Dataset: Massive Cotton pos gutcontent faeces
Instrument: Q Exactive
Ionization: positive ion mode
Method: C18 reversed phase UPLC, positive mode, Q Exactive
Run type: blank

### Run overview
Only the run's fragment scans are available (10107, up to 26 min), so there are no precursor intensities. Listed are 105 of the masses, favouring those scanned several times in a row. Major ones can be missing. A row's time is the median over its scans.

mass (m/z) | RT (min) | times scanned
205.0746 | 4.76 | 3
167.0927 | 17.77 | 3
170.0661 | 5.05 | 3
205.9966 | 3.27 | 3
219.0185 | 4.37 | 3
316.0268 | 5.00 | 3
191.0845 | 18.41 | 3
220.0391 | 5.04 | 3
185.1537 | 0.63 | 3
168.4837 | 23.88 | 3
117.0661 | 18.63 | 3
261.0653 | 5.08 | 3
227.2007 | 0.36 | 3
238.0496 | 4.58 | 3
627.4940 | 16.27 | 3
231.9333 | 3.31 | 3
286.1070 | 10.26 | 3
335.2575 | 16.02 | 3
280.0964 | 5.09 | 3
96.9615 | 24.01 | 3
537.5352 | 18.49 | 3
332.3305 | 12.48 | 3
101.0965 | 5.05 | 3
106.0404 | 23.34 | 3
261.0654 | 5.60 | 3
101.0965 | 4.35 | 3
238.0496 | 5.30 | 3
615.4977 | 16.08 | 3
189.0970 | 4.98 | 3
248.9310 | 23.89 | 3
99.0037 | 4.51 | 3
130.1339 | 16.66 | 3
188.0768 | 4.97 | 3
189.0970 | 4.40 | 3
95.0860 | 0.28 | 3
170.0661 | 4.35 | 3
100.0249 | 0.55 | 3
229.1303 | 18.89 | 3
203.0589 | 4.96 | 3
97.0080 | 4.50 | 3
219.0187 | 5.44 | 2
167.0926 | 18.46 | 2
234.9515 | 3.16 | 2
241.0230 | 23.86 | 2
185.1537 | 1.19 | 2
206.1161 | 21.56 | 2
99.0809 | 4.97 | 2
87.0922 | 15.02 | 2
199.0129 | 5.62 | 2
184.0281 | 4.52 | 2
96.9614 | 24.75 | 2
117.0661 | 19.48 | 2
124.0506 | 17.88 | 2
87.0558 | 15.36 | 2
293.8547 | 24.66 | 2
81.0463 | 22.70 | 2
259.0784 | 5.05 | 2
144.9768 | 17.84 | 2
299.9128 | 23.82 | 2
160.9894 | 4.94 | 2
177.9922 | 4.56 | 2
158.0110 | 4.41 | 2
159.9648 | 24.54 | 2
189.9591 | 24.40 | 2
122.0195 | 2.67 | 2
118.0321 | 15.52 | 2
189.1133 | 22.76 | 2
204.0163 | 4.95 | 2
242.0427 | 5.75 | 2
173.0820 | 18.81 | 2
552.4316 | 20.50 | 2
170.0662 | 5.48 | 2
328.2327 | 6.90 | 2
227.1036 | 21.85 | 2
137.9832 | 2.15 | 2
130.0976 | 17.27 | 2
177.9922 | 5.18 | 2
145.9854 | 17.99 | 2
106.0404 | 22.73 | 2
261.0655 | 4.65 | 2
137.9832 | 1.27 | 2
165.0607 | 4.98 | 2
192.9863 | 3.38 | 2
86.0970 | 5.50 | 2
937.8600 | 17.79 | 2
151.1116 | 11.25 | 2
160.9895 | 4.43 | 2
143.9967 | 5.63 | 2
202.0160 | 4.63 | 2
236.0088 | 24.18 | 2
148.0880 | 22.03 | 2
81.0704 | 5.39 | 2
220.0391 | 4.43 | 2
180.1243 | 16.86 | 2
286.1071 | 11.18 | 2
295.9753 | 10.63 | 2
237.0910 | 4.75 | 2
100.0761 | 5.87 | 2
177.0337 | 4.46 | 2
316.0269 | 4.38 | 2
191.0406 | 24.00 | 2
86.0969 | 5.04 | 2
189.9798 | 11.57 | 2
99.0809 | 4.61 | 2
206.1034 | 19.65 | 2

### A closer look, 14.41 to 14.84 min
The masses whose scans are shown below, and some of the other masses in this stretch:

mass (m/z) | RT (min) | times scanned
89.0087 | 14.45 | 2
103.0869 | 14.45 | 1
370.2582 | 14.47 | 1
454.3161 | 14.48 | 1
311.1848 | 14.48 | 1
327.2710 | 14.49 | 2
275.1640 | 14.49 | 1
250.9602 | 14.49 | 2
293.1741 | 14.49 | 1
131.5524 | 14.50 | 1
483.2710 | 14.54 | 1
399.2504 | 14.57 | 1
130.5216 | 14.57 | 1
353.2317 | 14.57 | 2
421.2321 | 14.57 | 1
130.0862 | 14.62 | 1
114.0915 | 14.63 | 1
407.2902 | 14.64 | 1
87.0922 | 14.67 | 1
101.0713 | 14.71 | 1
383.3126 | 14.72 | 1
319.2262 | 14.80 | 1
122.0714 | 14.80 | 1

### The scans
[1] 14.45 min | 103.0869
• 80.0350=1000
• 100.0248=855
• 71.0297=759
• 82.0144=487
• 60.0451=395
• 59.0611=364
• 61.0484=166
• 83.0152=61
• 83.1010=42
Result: Tentative composition C4H11N2O+. This ion alone may not settle the call. Some main peaks are unassigned, so the spectrum may be mixed.

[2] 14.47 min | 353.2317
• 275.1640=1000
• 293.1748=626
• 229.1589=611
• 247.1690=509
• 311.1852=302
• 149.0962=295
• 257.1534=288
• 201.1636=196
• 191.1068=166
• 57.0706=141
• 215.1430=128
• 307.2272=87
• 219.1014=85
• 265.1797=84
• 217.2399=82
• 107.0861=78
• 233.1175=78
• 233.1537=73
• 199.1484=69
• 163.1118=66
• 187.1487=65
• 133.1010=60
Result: C20H33O5+; most likely C20H32O5 as [M+H]+. No structure assigned. (p = 0.95).
Peaks: 57.0706 C4H9+ | 107.0861 C8H11+ | 133.1010 C10H13+ | 149.0962 C10H13O+ | 163.1118 C11H15O+ | 187.1487 C14H19+ | 191.1068 C12H15O2+ | 201.1636 C15H21+ | 233.1537 C15H21O2+ | 265.1797 C16H25O3+ loss of C4H8O2 | 275.1640 C17H23O3+ | 293.1748 C17H25O4+ loss of C3H8O | 307.2272 C19H31O3+ loss of CH2O2 | 311.1852 C17H27O5+ loss of C3H6

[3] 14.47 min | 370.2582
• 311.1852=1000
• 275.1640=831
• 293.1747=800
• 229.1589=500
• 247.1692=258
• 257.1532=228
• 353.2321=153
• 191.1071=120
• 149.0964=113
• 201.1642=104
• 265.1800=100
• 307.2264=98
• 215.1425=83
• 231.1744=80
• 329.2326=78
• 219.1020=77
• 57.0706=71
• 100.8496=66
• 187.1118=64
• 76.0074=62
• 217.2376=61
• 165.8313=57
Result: C20H36NO5+; most likely C20H32O5 as [M+NH4]+. No structure assigned. (p = 0.92).
Peaks: 57.0706 C4H9+ | 149.0964 C10H13O+ | 187.1118 C13H15O+ | 191.1071 C12H15O2+ | 201.1642 C15H21+ | 265.1800 C16H25O3+ | 293.1747 C17H25O4+ | 311.1852 C17H27O5+ loss of C3H9N | 329.2326 C18H33O5+ loss of C2H3N | 353.2321 C20H33O5+ loss of NH3

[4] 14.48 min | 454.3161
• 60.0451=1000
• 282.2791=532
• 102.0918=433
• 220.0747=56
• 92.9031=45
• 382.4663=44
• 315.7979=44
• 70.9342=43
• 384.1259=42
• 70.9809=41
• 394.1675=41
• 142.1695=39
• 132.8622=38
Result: Formula candidates: C25H44NO6+, score 0.60. Under C25H44NO6+: fragment formulas: 282.2791 C18H36NO+, 102.0918 C5H12NO+, 60.0451 C2H6NO+. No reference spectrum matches.

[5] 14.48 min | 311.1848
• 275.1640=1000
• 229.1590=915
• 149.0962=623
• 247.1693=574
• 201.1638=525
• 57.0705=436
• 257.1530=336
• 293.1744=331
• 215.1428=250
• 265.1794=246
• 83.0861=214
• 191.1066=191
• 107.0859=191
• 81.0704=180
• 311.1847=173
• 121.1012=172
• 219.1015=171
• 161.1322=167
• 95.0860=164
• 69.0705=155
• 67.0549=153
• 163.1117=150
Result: Composition C17H27O5+; not identified further. (p = 1.00).
Peaks: 57.0705 C4H9+ | 67.0549 C5H7+ | 69.0705 C5H9+ | 81.0704 C6H9+ | 83.0861 C6H11+ | 95.0860 C7H11+ | 107.0859 C8H11+ | 121.1012 C9H13+ | 149.0962 C10H13O+ | 161.1322 C12H17+ | 163.1117 C11H15O+ | 191.1066 C12H15O2+ | 201.1638 C15H21+ | 229.1590 C16H21O+ | 247.1693 C16H23O2+ loss of CH2O2 + H2O | 275.1640 C17H23O3+ loss of 2 H2O | 311.1847 precursor

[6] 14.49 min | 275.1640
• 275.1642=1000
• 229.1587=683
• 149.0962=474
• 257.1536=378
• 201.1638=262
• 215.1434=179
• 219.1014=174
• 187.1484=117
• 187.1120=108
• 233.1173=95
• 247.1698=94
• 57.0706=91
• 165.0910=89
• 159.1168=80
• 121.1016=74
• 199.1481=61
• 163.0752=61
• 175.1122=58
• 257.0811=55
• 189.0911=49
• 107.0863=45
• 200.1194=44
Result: Composition C17H23O3+; not identified further. (p = 1.00).
Peaks: 57.0706 C4H9+ | 107.0863 C8H11+ | 121.1016 C9H13+ | 149.0962 C10H13O+ | 159.1168 C12H15+ | 163.0752 C10H11O2+ | 165.0910 C10H13O2+ | 175.1122 C12H15O+ | 187.1120 C13H15O+ loss of C4H8O2 | 187.1484 C14H19+ loss of C3H4O3 | 189.0911 C12H13O2+ loss of C5H10O | 199.1481 C15H19+ loss of C2H4O3 | 201.1638 C15H21+ loss of C2H2O3 | 215.1434 C15H19O+ loss of C2H4O2 | 229.1587 C16H21O+ loss of CH2O2 | 233.1173 C14H17O3+ loss of C3H6 | 247.1698 C16H23O2+ loss of CO | 257.1536 C17H21O2+ loss of H2O | 275.1642 precursor

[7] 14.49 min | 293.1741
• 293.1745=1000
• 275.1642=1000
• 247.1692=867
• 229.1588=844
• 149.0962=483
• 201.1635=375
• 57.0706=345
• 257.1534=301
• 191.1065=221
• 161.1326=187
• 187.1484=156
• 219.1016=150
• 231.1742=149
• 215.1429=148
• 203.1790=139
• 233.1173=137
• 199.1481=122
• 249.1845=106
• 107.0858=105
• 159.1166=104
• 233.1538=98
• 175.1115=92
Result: Composition C17H25O4+; not identified further. (p = 1.00).
Peaks: 57.0706 C4H9+ | 107.0858 C8H11+ | 149.0962 C10H13O+ | 159.1166 C12H15+ | 161.1326 C12H17+ | 175.1115 C12H15O+ | 187.1484 C14H19+ | 191.1065 C12H15O2+ | 199.1481 C15H19+ loss of C2H6O4 | 215.1429 C15H19O+ loss of C2H6O3 | 219.1016 C13H15O3+ loss of C4H10O | 229.1588 C16H21O+ loss of CH2O2 + H2O | 233.1173 C14H17O3+ loss of C3H8O | 233.1538 C15H21O2+ loss of C2H4O2 | 247.1692 C16H23O2+ loss of CH2O2 | 275.1642 C17H23O3+ loss of H2O | 293.1745 precursor

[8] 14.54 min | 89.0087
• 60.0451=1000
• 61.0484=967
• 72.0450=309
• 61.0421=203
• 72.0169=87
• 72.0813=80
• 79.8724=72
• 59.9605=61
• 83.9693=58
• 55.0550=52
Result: Formula: undetermined. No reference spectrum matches.

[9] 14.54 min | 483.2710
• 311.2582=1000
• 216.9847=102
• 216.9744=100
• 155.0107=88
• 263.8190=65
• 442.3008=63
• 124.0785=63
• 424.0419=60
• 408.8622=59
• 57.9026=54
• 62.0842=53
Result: Likely the lipid LPG 16:1 (C22H43O9P, [M+H]+). A better scan would help confirm this. (p = 0.73).
Peaks: 155.0107 C3H8O5P+ | 216.9744 C3H6O9P+ | 311.2582 C19H35O3+

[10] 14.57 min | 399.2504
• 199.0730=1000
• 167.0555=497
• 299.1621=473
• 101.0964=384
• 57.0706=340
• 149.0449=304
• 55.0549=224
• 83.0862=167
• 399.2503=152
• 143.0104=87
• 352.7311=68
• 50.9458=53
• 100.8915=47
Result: Likely Tri(butoxyethyl)phosphate, CCCCOCCOP(=O)(OCCOCCCC)OCCOCCCC or a close isomer (C18H39O7P, [M+H]+). (p = 0.77).
Peaks: 55.0549 C4H7+ | 57.0706 C4H9+ | 83.0862 C6H11+ | 101.0964 C6H13O+ | 143.0104 C2H8O5P+ | 199.0730 C6H16O5P+ | 299.1621 C12H28O6P+ | 399.2503 precursor
Chance of each structure for C18H39O7P [M+H]+: Tri(butoxyethyl)phosphate, CCCCOCCOP(=O)(OCCOCCCC)OCCOCCCC (47%) | something else (53%)

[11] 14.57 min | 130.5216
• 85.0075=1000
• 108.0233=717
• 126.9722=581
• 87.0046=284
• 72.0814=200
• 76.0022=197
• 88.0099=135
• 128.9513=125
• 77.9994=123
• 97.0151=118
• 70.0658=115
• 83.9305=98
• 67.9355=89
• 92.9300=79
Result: Formula: undetermined. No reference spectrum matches.

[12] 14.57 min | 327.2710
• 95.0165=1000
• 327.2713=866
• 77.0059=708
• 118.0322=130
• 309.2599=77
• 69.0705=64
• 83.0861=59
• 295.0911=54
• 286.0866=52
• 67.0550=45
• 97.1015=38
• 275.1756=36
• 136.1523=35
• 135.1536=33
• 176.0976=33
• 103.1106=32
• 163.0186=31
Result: Fragments with one fitting formula: 83.0861 C6H11+, 69.0705 C5H9+. Formula: undetermined. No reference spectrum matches.

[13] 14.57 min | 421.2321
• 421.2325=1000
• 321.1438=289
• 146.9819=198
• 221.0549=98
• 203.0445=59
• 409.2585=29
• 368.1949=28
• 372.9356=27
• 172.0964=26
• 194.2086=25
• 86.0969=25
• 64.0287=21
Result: Elutes with scan 10, and together they fit one molecule, C18H39O7P, as [M+H]+ there and [M+Na]+ here. That would make the ion C18H39NaO7P+.
Peaks: 146.9819 C2H5NaO4P+ | 203.0445 C6H13NaO4P+ | 221.0549 C6H15NaO5P+ | 321.1438 C12H27NaO6P+ | 421.2325 precursor
Chance of each structure for C18H39O7P [M+Na]+: Tri(butoxyethyl)phosphate, CCCCOCCOP(=O)(OCCOCCCC)OCCOCCCC (17%) | something else (83%)

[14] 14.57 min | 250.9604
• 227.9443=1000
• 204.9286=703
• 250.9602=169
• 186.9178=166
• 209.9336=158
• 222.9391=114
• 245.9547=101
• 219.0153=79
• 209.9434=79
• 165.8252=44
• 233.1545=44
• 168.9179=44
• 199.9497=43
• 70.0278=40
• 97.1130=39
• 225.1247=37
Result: Reads as inorganic or metal-containing ion. (p = 0.80)

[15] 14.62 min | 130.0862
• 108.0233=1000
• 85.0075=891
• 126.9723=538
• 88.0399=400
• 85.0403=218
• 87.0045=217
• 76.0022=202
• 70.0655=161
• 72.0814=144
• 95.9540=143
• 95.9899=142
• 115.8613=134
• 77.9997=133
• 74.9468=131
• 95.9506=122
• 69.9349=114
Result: Composition C6H12NO2+; not identified further. Some main peaks are unassigned, so the spectrum may be mixed.

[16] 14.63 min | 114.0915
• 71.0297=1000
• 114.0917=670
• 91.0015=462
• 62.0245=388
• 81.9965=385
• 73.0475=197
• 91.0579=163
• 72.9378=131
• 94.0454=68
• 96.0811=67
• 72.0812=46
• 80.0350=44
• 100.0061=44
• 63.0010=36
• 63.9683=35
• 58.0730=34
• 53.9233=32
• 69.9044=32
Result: Tentative composition C6H12NO+. Possibly formed in the source. Some main peaks are unassigned, so the spectrum may be mixed.

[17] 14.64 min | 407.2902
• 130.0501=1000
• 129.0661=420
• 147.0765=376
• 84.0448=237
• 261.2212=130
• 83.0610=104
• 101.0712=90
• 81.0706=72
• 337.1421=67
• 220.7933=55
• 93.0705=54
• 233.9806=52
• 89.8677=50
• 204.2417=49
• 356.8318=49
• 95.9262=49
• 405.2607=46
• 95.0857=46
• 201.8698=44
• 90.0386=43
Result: Level 3: C23H38N2O4 | [M+H]+ | FA 18:3 amide of glutamine or isomer.
Peaks: 81.0706 C6H9+ | 83.0610 C4H7N2+ | 84.0448 C4H6NO+ | 93.0705 C7H9+ | 95.0857 C7H11+ | 101.0712 C4H9N2O+ | 129.0661 C5H9N2O2+ | 130.0501 C5H8NO3+ | 147.0765 C5H11N2O3+ | 261.2212 C18H29O+

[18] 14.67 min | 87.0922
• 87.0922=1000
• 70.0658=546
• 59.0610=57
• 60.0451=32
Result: [M+H]+ of C4H10N2; best candidate, uncertain: Piperazine, C1CNCCN1. (p = 0.69).
Peaks: 59.0610 C2H7N2+ loss of C2H4 | 70.0658 C4H8N+ loss of NH3 | 87.0922 precursor
Chance of each structure for C4H10N2 [M+H]+: Piperazine, C1CNCCN1 (69%) | pyrrolidin-3-amine, NC1CCNC1 (4%) | something else (27%)

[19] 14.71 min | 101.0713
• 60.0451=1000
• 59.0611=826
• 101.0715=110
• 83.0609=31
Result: Tentative composition C4H9N2O+. (p = 0.88).
Peaks: 59.0611 C2H7N2+ loss of C2H2O | 60.0451 C2H6NO+ loss of C2H3N | 101.0715 precursor

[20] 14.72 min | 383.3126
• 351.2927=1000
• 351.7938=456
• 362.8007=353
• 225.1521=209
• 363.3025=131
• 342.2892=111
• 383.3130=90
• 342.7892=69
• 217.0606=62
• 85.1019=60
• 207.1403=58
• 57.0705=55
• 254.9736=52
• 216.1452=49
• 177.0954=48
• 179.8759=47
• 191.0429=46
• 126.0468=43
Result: Fragments with one fitting formula: 85.1019 C6H13+, 57.0705 C4H9+. Formula: undetermined. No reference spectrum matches.

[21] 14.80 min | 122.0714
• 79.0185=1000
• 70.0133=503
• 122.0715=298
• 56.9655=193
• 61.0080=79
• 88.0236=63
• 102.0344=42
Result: Tentative composition C6H8N3+. This ion alone may not settle the call. Some main peaks are unassigned, so the spectrum may be mixed.

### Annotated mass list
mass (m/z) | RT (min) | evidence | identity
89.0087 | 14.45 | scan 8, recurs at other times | unassigned (perhaps background, or a peak's tail)
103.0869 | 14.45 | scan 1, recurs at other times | tentatively C4H11N2O+ (the spectrum may be mixed) (perhaps background, or a peak's tail)
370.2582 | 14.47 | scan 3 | probably C20H32O5 [M+NH4]+
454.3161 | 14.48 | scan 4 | unassigned
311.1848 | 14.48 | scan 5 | C17H27O5+
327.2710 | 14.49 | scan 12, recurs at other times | unassigned (perhaps background, or a peak's tail)
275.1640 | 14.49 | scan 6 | C17H23O3+
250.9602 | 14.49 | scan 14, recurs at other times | probably an inorganic or metal-containing ion (perhaps background, or a peak's tail)
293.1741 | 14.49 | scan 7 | C17H25O4+
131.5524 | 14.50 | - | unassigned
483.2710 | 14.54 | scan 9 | likely LPG 16:1, C22H43O9P [M+H]+
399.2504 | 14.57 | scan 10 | likely Tri(butoxyethyl)phosphate or an isomer, C18H39O7P [M+H]+, usually a lab contaminant
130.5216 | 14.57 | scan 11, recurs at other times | unassigned (perhaps background, or a peak's tail)
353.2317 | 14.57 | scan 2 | probably C20H32O5 [M+H]+
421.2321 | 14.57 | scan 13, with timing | probably [M+Na]+ of the molecule that gives 399.2504 (likely Tri(butoxyethyl)phosphate or an isomer), usually a lab contaminant
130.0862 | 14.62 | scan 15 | probably C6H12NO2+ (the spectrum may be mixed)
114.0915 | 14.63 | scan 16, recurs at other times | tentatively C6H12NO+ (the spectrum may be mixed) (perhaps background, or a peak's tail)
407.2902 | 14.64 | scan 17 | tentatively FA 18:3 amide of glutamine or an isomer, C23H38N2O4 [M+H]+
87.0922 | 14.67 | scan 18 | tentatively Piperazine, C4H10N2 [M+H]+
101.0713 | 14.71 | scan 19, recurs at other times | tentatively C4H9N2O+ (perhaps background, or a peak's tail)
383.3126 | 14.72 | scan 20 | unassigned
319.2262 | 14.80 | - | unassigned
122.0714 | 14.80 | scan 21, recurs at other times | tentatively C6H8N3+ (the spectrum may be mixed) (perhaps background, or a peak's tail)

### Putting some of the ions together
- At 14.57 min, 2 masses probably come from one molecule, likely Tri(butoxyethyl)phosphate or an isomer (C18H39O7P), usually a lab contaminant: 399.2504 [M+H]+ and 421.2321 [M+Na]+.